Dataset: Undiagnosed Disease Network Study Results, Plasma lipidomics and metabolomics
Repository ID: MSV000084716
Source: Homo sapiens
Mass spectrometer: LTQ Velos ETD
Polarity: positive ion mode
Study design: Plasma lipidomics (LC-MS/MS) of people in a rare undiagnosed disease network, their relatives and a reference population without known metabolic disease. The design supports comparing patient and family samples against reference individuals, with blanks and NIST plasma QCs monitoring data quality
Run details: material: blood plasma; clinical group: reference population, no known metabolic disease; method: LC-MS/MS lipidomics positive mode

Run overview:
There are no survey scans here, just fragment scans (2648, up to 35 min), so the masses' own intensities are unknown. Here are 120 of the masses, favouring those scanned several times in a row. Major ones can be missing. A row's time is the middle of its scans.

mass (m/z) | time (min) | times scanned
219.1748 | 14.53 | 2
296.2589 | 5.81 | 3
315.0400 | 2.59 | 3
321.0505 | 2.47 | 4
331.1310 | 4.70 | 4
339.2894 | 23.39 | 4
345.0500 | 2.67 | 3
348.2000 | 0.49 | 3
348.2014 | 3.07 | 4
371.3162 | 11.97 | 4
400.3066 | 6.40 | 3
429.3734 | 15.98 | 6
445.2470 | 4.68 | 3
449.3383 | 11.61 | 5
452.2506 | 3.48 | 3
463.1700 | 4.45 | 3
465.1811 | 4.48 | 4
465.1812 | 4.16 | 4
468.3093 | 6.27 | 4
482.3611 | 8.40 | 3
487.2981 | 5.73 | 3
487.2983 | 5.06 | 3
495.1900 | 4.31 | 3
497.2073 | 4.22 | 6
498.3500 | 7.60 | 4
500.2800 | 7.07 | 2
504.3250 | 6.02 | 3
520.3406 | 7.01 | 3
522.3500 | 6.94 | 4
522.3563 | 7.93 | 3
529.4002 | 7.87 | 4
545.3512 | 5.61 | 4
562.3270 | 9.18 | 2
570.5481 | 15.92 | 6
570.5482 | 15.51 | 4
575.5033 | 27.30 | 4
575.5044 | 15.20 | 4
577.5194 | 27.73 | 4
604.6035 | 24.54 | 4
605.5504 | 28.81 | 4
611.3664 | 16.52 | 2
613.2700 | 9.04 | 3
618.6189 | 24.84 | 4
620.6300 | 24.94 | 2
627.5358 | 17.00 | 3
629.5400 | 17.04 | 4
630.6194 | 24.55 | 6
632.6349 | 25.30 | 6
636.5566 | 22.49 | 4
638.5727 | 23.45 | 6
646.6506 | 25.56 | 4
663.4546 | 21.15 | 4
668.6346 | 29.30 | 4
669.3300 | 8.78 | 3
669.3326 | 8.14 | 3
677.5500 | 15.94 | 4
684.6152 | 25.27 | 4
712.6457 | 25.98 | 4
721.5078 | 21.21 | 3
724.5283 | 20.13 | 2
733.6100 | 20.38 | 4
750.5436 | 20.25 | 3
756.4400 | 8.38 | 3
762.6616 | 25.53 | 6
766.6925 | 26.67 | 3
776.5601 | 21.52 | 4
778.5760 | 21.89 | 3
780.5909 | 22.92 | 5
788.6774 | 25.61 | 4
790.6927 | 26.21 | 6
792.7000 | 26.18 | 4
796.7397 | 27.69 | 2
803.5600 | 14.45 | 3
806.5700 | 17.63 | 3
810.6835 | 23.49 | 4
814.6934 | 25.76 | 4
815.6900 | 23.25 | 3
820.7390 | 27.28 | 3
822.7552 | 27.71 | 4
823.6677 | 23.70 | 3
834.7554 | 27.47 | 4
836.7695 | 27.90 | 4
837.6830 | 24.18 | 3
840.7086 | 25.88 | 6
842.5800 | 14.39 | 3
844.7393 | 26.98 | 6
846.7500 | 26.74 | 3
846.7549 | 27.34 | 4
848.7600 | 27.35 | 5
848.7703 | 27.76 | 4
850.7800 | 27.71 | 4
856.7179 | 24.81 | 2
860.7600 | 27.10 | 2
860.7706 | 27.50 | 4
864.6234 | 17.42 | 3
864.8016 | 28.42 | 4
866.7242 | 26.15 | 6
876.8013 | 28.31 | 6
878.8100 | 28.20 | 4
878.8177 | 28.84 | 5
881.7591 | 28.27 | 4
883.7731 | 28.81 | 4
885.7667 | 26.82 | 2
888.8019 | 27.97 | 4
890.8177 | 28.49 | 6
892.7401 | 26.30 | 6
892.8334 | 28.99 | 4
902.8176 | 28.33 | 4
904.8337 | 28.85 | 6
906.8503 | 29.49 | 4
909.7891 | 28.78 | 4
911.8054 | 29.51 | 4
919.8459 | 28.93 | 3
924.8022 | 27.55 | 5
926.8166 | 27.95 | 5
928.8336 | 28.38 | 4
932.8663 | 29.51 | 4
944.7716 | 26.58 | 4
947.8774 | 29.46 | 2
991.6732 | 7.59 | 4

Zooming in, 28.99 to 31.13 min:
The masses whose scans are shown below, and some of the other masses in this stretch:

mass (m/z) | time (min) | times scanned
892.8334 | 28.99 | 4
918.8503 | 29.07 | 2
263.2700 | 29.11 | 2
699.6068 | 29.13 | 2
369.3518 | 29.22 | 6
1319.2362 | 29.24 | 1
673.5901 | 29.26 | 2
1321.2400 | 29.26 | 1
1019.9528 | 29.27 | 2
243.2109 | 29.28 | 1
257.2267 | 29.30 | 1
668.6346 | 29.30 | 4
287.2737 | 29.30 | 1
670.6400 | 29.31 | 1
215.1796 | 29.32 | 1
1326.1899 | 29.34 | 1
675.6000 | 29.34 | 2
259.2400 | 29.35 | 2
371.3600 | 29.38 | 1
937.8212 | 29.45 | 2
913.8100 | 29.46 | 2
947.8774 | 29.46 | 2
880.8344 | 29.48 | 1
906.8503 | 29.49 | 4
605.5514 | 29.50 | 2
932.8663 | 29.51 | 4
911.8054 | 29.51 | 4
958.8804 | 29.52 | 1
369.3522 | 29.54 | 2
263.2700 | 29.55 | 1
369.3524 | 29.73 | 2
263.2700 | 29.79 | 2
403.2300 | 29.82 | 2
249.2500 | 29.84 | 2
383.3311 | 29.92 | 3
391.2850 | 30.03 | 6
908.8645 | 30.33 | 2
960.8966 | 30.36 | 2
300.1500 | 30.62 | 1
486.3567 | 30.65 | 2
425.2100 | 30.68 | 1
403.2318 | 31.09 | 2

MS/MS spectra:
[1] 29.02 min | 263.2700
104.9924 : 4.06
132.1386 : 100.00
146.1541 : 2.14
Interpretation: Ion formula probably C14H35N2O2+. Estimated probability 0.74.
Peak formulas, by exact mass: 132.1386 C7H18NO+

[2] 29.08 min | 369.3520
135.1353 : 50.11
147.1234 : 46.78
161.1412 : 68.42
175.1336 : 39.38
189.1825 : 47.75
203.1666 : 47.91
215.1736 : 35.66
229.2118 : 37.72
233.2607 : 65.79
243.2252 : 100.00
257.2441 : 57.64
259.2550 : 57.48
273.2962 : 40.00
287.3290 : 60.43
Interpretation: Composition C27H45+; not identified further. This scan alone may not settle the call. Much of the strong signal is not assigned to this ion.

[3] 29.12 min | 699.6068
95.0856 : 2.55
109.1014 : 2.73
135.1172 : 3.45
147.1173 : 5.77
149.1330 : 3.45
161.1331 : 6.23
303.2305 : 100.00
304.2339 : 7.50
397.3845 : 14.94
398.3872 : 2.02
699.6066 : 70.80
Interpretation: Likely SE 29:1/18:2, CCCCCC=CCC=CCCCCCCCC(=O)OC1CCC2(C)C(=CCC3C2CCC2(C)C(C(C)CCC(CC)C(C)C)CCC32)C1 or a close isomer (C47H80O2, [M+Na]+). Estimated probability 0.78. Class: Steroids and steroid derivatives.
Peak formulas, by exact mass: 147.1173 C11H15+ | 161.1331 C12H17+ | 303.2305 C18H32NaO2+ | 397.3845 C29H49+ | 699.6066 C47H80NaO2+ (precursor)

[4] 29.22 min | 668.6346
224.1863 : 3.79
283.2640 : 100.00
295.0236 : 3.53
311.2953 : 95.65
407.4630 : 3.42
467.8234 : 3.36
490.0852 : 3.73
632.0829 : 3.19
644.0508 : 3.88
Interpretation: Tentatively the lipid CE 18:1 (C45H78O2, [M+NH4]+). Estimated probability 0.53.
Peak formulas, by exact mass: 283.2640 C18H35O2+ | 311.2953 C20H39O2+

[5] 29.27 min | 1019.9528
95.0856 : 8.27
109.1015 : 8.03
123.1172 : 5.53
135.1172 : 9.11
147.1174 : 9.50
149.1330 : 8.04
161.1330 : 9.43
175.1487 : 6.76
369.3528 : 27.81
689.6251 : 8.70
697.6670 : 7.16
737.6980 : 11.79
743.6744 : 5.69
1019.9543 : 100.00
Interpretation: C72H123O2+; most likely C72H122O2 as [M+H]+. No structure assigned. This scan alone may not settle the call. Estimated probability 0.71.
Possible structures for C72H122O2 [M+H]+ (probability): CC(C)CCCC(C)C1CCC2C3CC=C4CC(CCCCCCCCC=CCCCCCCCC(=O)OC5CCC6(C)C(=CCC7C6CCC6(C)C(C(C)CCCC(C)C)CCC76)C5)CCC4(C)C3CCC12C (0.25) | other (0.75)
Peak formulas, by exact mass: 95.0856 C7H11+ | 109.1015 C8H13+ | 123.1172 C9H15+ | 135.1172 C10H15+ | 147.1174 C11H15+ | 149.1330 C11H17+ | 161.1330 C12H17+ | 175.1487 C13H19+ | 369.3528 C27H45+ | 689.6251 C48H81O2+ | 697.6670 C51H85+ | 737.6980 C54H89+ | 743.6744 C52H87O2+ | 1019.9543 C72H123O2+ (precursor)

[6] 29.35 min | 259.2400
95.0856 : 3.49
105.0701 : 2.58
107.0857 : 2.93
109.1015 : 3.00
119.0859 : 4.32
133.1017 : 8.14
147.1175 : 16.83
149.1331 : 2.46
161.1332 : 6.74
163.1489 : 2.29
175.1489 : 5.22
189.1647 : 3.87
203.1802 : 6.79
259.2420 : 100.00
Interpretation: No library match. Formula: undetermined. Low-mass fragments fit 109.1015 C8H13+, 95.0856 C7H11+.

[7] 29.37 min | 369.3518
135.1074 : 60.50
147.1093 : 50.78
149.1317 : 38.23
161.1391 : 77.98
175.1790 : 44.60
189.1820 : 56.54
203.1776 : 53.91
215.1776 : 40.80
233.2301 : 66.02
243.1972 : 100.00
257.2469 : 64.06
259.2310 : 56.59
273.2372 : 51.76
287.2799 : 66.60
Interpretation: Ion formula probably C27H45+. This scan alone may not settle the call. Much of the strong signal is not assigned to this ion.

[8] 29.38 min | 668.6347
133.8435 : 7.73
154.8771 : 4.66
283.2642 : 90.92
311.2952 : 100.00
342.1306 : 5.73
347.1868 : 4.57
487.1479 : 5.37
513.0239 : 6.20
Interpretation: Tentatively the lipid CE 18:1 (C45H78O2, [M+NH4]+). Estimated probability 0.53.
Peak formulas, by exact mass: 283.2642 C18H35O2+ | 311.2952 C20H39O2+

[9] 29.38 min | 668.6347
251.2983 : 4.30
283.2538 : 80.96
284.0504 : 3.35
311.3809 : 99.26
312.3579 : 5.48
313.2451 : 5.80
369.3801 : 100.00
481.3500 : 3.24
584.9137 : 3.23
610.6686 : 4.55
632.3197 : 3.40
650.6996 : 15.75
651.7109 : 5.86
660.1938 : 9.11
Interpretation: Composition C45H82NO2+; not identified further. This scan alone may not settle the call. Much of the strong signal is not assigned to this ion.

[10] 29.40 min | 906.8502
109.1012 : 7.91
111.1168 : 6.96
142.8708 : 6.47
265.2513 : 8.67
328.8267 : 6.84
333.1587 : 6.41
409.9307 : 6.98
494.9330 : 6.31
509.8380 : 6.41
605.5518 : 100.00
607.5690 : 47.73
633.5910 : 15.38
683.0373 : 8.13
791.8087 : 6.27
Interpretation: Level 3: TG 54:1 | C57H108O6 | [M+NH4]+.
Peak formulas, by exact mass: 109.1012 C8H13+ | 111.1168 C8H15+ | 605.5518 C39H73O4+ | 607.5690 C39H75O4+

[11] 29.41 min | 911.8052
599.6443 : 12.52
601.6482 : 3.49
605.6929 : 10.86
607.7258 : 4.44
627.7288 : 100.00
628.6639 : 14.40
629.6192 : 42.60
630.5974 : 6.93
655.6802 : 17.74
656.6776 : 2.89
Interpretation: Elutes with scan 10, and together they fit one molecule, C57H108O6, as [M+NH4]+ there and [M+Na]+ here. That would make the ion C57H108NaO6+.

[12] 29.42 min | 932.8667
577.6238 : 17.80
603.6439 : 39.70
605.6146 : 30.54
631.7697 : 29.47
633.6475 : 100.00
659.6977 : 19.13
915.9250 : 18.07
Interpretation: Ion formula probably C59H114NO6+.

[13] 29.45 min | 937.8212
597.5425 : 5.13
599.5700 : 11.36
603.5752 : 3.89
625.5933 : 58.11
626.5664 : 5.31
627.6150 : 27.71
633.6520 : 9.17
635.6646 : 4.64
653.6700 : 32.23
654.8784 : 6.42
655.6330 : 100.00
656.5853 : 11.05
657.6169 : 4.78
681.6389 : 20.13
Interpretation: Composition C59H110NaO6+; not identified further. This scan alone may not settle the call.

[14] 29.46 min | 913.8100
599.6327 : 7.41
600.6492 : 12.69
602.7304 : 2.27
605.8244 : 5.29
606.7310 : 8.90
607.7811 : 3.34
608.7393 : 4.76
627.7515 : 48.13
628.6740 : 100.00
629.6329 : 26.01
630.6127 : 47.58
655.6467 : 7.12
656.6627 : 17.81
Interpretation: Ion formula probably C59H107O6+. The selected precursor is its M+2 isotope peak.

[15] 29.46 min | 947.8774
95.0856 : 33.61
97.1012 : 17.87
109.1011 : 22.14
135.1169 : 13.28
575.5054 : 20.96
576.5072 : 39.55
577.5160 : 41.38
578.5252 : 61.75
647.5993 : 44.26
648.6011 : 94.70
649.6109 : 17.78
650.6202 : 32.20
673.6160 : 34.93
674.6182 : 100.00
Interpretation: Ion formula probably C59H115N2O6+. Another ion of the same compound would help confirm this. Estimated probability 0.77.
Peak formulas, by exact mass: 95.0856 C7H11+ | 97.1012 C7H13+ | 109.1011 C8H13+ | 135.1169 C10H15+ | 575.5054 C37H67O4+ | 577.5160 C32H69N2O6+ | 647.5993 C42H79O4+ | 673.6160 C44H81O4+

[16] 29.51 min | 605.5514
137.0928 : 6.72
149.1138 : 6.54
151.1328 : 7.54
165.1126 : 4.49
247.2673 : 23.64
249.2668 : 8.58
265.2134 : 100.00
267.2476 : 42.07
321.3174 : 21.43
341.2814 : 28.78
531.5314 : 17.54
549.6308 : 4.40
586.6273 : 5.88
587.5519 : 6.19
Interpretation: Composition C39H73O4+; not identified further. This scan alone may not settle the call.

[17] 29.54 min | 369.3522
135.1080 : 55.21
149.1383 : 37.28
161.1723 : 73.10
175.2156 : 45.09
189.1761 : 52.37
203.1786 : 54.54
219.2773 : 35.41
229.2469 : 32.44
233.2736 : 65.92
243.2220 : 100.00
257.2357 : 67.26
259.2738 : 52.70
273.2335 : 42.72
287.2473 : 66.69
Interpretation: Ion formula probably C27H45+. This scan alone may not settle the call. Much of the strong signal is not assigned to this ion.

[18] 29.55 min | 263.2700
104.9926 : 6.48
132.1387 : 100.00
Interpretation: Ion formula probably C14H35N2O2+. Estimated probability 0.74.
Peak formulas, by exact mass: 132.1387 C7H18NO+

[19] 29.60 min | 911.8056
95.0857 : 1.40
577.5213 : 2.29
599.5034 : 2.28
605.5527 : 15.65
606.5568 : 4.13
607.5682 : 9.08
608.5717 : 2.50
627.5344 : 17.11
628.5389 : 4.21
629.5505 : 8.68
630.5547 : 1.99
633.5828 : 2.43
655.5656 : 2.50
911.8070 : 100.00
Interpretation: This mass peaks at the same time as that of scan 10, and together they fit one molecule, C57H108O6, as [M+NH4]+ there and [M+Na]+ here. The ion is then C57H108NaO6+.
Peak formulas, by exact mass: 95.0857 C7H11+ | 577.5213 C37H69O4+ | 599.5034 C37H68NaO4+ | 605.5527 C39H73O4+ | 607.5682 C39H75O4+ | 627.5344 C39H72NaO4+ | 655.5656 C41H76NaO4+ | 911.8070 C57H108NaO6+ (precursor)

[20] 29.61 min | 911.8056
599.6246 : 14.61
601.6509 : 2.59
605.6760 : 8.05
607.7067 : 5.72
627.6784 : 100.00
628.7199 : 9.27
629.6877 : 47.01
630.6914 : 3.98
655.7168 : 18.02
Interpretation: This mass peaks at the same time as that of scan 10, and together they fit one molecule, C57H108O6, as [M+NH4]+ there and [M+Na]+ here. The ion is then C57H108NaO6+.

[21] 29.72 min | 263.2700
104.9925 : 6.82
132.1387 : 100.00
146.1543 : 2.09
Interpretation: Ion formula probably C14H35N2O2+. Estimated probability 0.74.
Peak formulas, by exact mass: 132.1387 C7H18NO+

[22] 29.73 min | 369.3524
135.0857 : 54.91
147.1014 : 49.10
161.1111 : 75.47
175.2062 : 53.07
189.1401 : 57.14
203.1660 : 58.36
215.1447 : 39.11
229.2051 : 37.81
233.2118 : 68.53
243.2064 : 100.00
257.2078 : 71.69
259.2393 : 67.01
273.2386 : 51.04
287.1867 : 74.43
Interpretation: Ion formula probably C27H45+. This scan alone may not settle the call. Much of the strong signal is not assigned to this ion.

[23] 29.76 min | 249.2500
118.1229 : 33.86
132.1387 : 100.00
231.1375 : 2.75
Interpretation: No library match. Formula: undetermined.

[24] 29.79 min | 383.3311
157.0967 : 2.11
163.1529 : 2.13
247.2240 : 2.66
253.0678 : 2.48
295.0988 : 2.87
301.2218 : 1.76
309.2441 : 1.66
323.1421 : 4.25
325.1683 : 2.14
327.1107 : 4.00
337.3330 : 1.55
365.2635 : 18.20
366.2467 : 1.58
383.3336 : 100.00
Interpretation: Ion formula probably C27H43O+. This scan alone may not settle the call.

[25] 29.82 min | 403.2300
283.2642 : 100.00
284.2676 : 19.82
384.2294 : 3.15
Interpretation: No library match. Ranked ion formulas (unconfirmed): C24H35O3S+ 0.25.

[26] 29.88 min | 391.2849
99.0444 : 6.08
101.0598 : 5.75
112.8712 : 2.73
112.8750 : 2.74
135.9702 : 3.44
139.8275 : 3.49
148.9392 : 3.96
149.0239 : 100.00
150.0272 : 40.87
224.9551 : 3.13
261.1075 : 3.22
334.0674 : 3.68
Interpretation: C24H39O4+; most likely C24H38O4 as [M+H]+. No structure assigned. Estimated probability 0.81. Class: Benzene and substituted derivatives.
Possible structures for C24H38O4 [M+H]+ (probability): Diisooctyl phthalate, CC(C)CCCCCOC(=O)c1ccccc1C(=O)OCCCCCC(C)C (0.08) | Dioctyl Phthalate, CCCCCCCCOC(=O)c1ccccc1C(=O)OCCCCCCCC (0.07) | Di-n-2-propylpentylphthalate, CCCC(CCC)COC(=O)c1ccccc1C(=O)OCC(CCC)CCC (0.07) | other (0.78)
Peak formulas, by exact mass: 99.0444 C5H7O2+ | 101.0598 C5H9O2+ | 149.0239 C8H5O3+

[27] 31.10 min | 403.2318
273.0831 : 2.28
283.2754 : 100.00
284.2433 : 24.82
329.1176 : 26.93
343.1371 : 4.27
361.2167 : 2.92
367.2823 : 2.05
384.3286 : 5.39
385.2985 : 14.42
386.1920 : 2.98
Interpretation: Ion formula probably C20H35O8+. This scan alone may not settle the call. Much of the strong signal is not assigned to this ion.

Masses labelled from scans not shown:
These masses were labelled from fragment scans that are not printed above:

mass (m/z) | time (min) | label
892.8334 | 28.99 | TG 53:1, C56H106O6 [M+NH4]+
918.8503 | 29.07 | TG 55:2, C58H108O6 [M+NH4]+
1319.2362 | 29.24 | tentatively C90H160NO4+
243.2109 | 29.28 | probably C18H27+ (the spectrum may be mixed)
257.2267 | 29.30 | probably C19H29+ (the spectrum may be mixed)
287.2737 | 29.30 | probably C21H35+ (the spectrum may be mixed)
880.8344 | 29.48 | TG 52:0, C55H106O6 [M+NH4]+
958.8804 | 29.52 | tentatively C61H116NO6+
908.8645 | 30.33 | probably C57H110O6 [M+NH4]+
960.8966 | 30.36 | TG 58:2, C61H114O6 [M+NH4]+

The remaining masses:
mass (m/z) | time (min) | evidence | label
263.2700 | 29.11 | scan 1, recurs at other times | tentatively C14H35N2O2+ (perhaps background, or a peak's tail)
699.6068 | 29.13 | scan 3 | likely SE 29:1/18:2 or an isomer, C47H80O2 [M+Na]+
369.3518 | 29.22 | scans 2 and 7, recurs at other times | probably C27H45+ (the spectrum may be mixed) (perhaps background, or a peak's tail)
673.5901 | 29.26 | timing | probably [M+Na]+ of the molecule that gives 668.6346 (tentatively CE 18:1)
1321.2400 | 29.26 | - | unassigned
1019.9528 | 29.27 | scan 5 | probably C72H122O2 [M+H]+
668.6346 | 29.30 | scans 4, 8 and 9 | tentatively CE 18:1, C45H78O2 [M+NH4]+
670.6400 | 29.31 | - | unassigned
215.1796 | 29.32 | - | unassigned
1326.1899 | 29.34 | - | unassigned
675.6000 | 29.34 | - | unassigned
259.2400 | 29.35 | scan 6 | unassigned
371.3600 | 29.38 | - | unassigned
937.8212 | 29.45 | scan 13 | probably C59H110NaO6+
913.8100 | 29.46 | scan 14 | perhaps an isotope peak of C59H107O6+
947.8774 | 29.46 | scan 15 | tentatively C59H115N2O6+
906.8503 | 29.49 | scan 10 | TG 54:1, C57H108O6 [M+NH4]+
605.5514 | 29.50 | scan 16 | probably C39H73O4+
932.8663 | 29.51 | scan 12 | tentatively C59H114NO6+
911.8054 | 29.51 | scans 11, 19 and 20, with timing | probably [M+Na]+ of the molecule that gives 906.8503 (TG 54:1)
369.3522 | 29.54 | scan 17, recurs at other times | tentatively C27H45+ (the spectrum may be mixed) (perhaps background, or a peak's tail)
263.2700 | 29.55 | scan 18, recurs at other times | tentatively C14H35N2O2+ (perhaps background, or a peak's tail)
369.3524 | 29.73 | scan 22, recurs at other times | tentatively C27H45+ (the spectrum may be mixed) (perhaps background, or a peak's tail)
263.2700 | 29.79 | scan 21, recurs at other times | tentatively C14H35N2O2+ (perhaps background, or a peak's tail)
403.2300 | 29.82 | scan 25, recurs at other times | unassigned (perhaps background, or a peak's tail)
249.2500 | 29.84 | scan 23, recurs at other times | unassigned (perhaps background, or a peak's tail)
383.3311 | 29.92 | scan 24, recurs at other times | tentatively C27H43O+ (perhaps background, or a peak's tail)
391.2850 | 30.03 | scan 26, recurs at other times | probably C24H38O4 [M+H]+ (perhaps background, or a peak's tail)
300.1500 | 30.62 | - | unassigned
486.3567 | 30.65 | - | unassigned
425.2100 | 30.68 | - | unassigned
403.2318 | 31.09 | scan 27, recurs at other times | tentatively C20H35O8+ (the spectrum may be mixed) (perhaps background, or a peak's tail)

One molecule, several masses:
- At 29.30 min, 2 masses probably come from one molecule, tentatively CE 18:1 (C45H78O2): 668.6346 [M+NH4]+ and 673.5901 [M+Na]+.
- At 29.49 min, 2 masses probably come from one molecule, TG 54:1 (C57H108O6): 906.8503 [M+NH4]+ and 911.8054 [M+Na]+.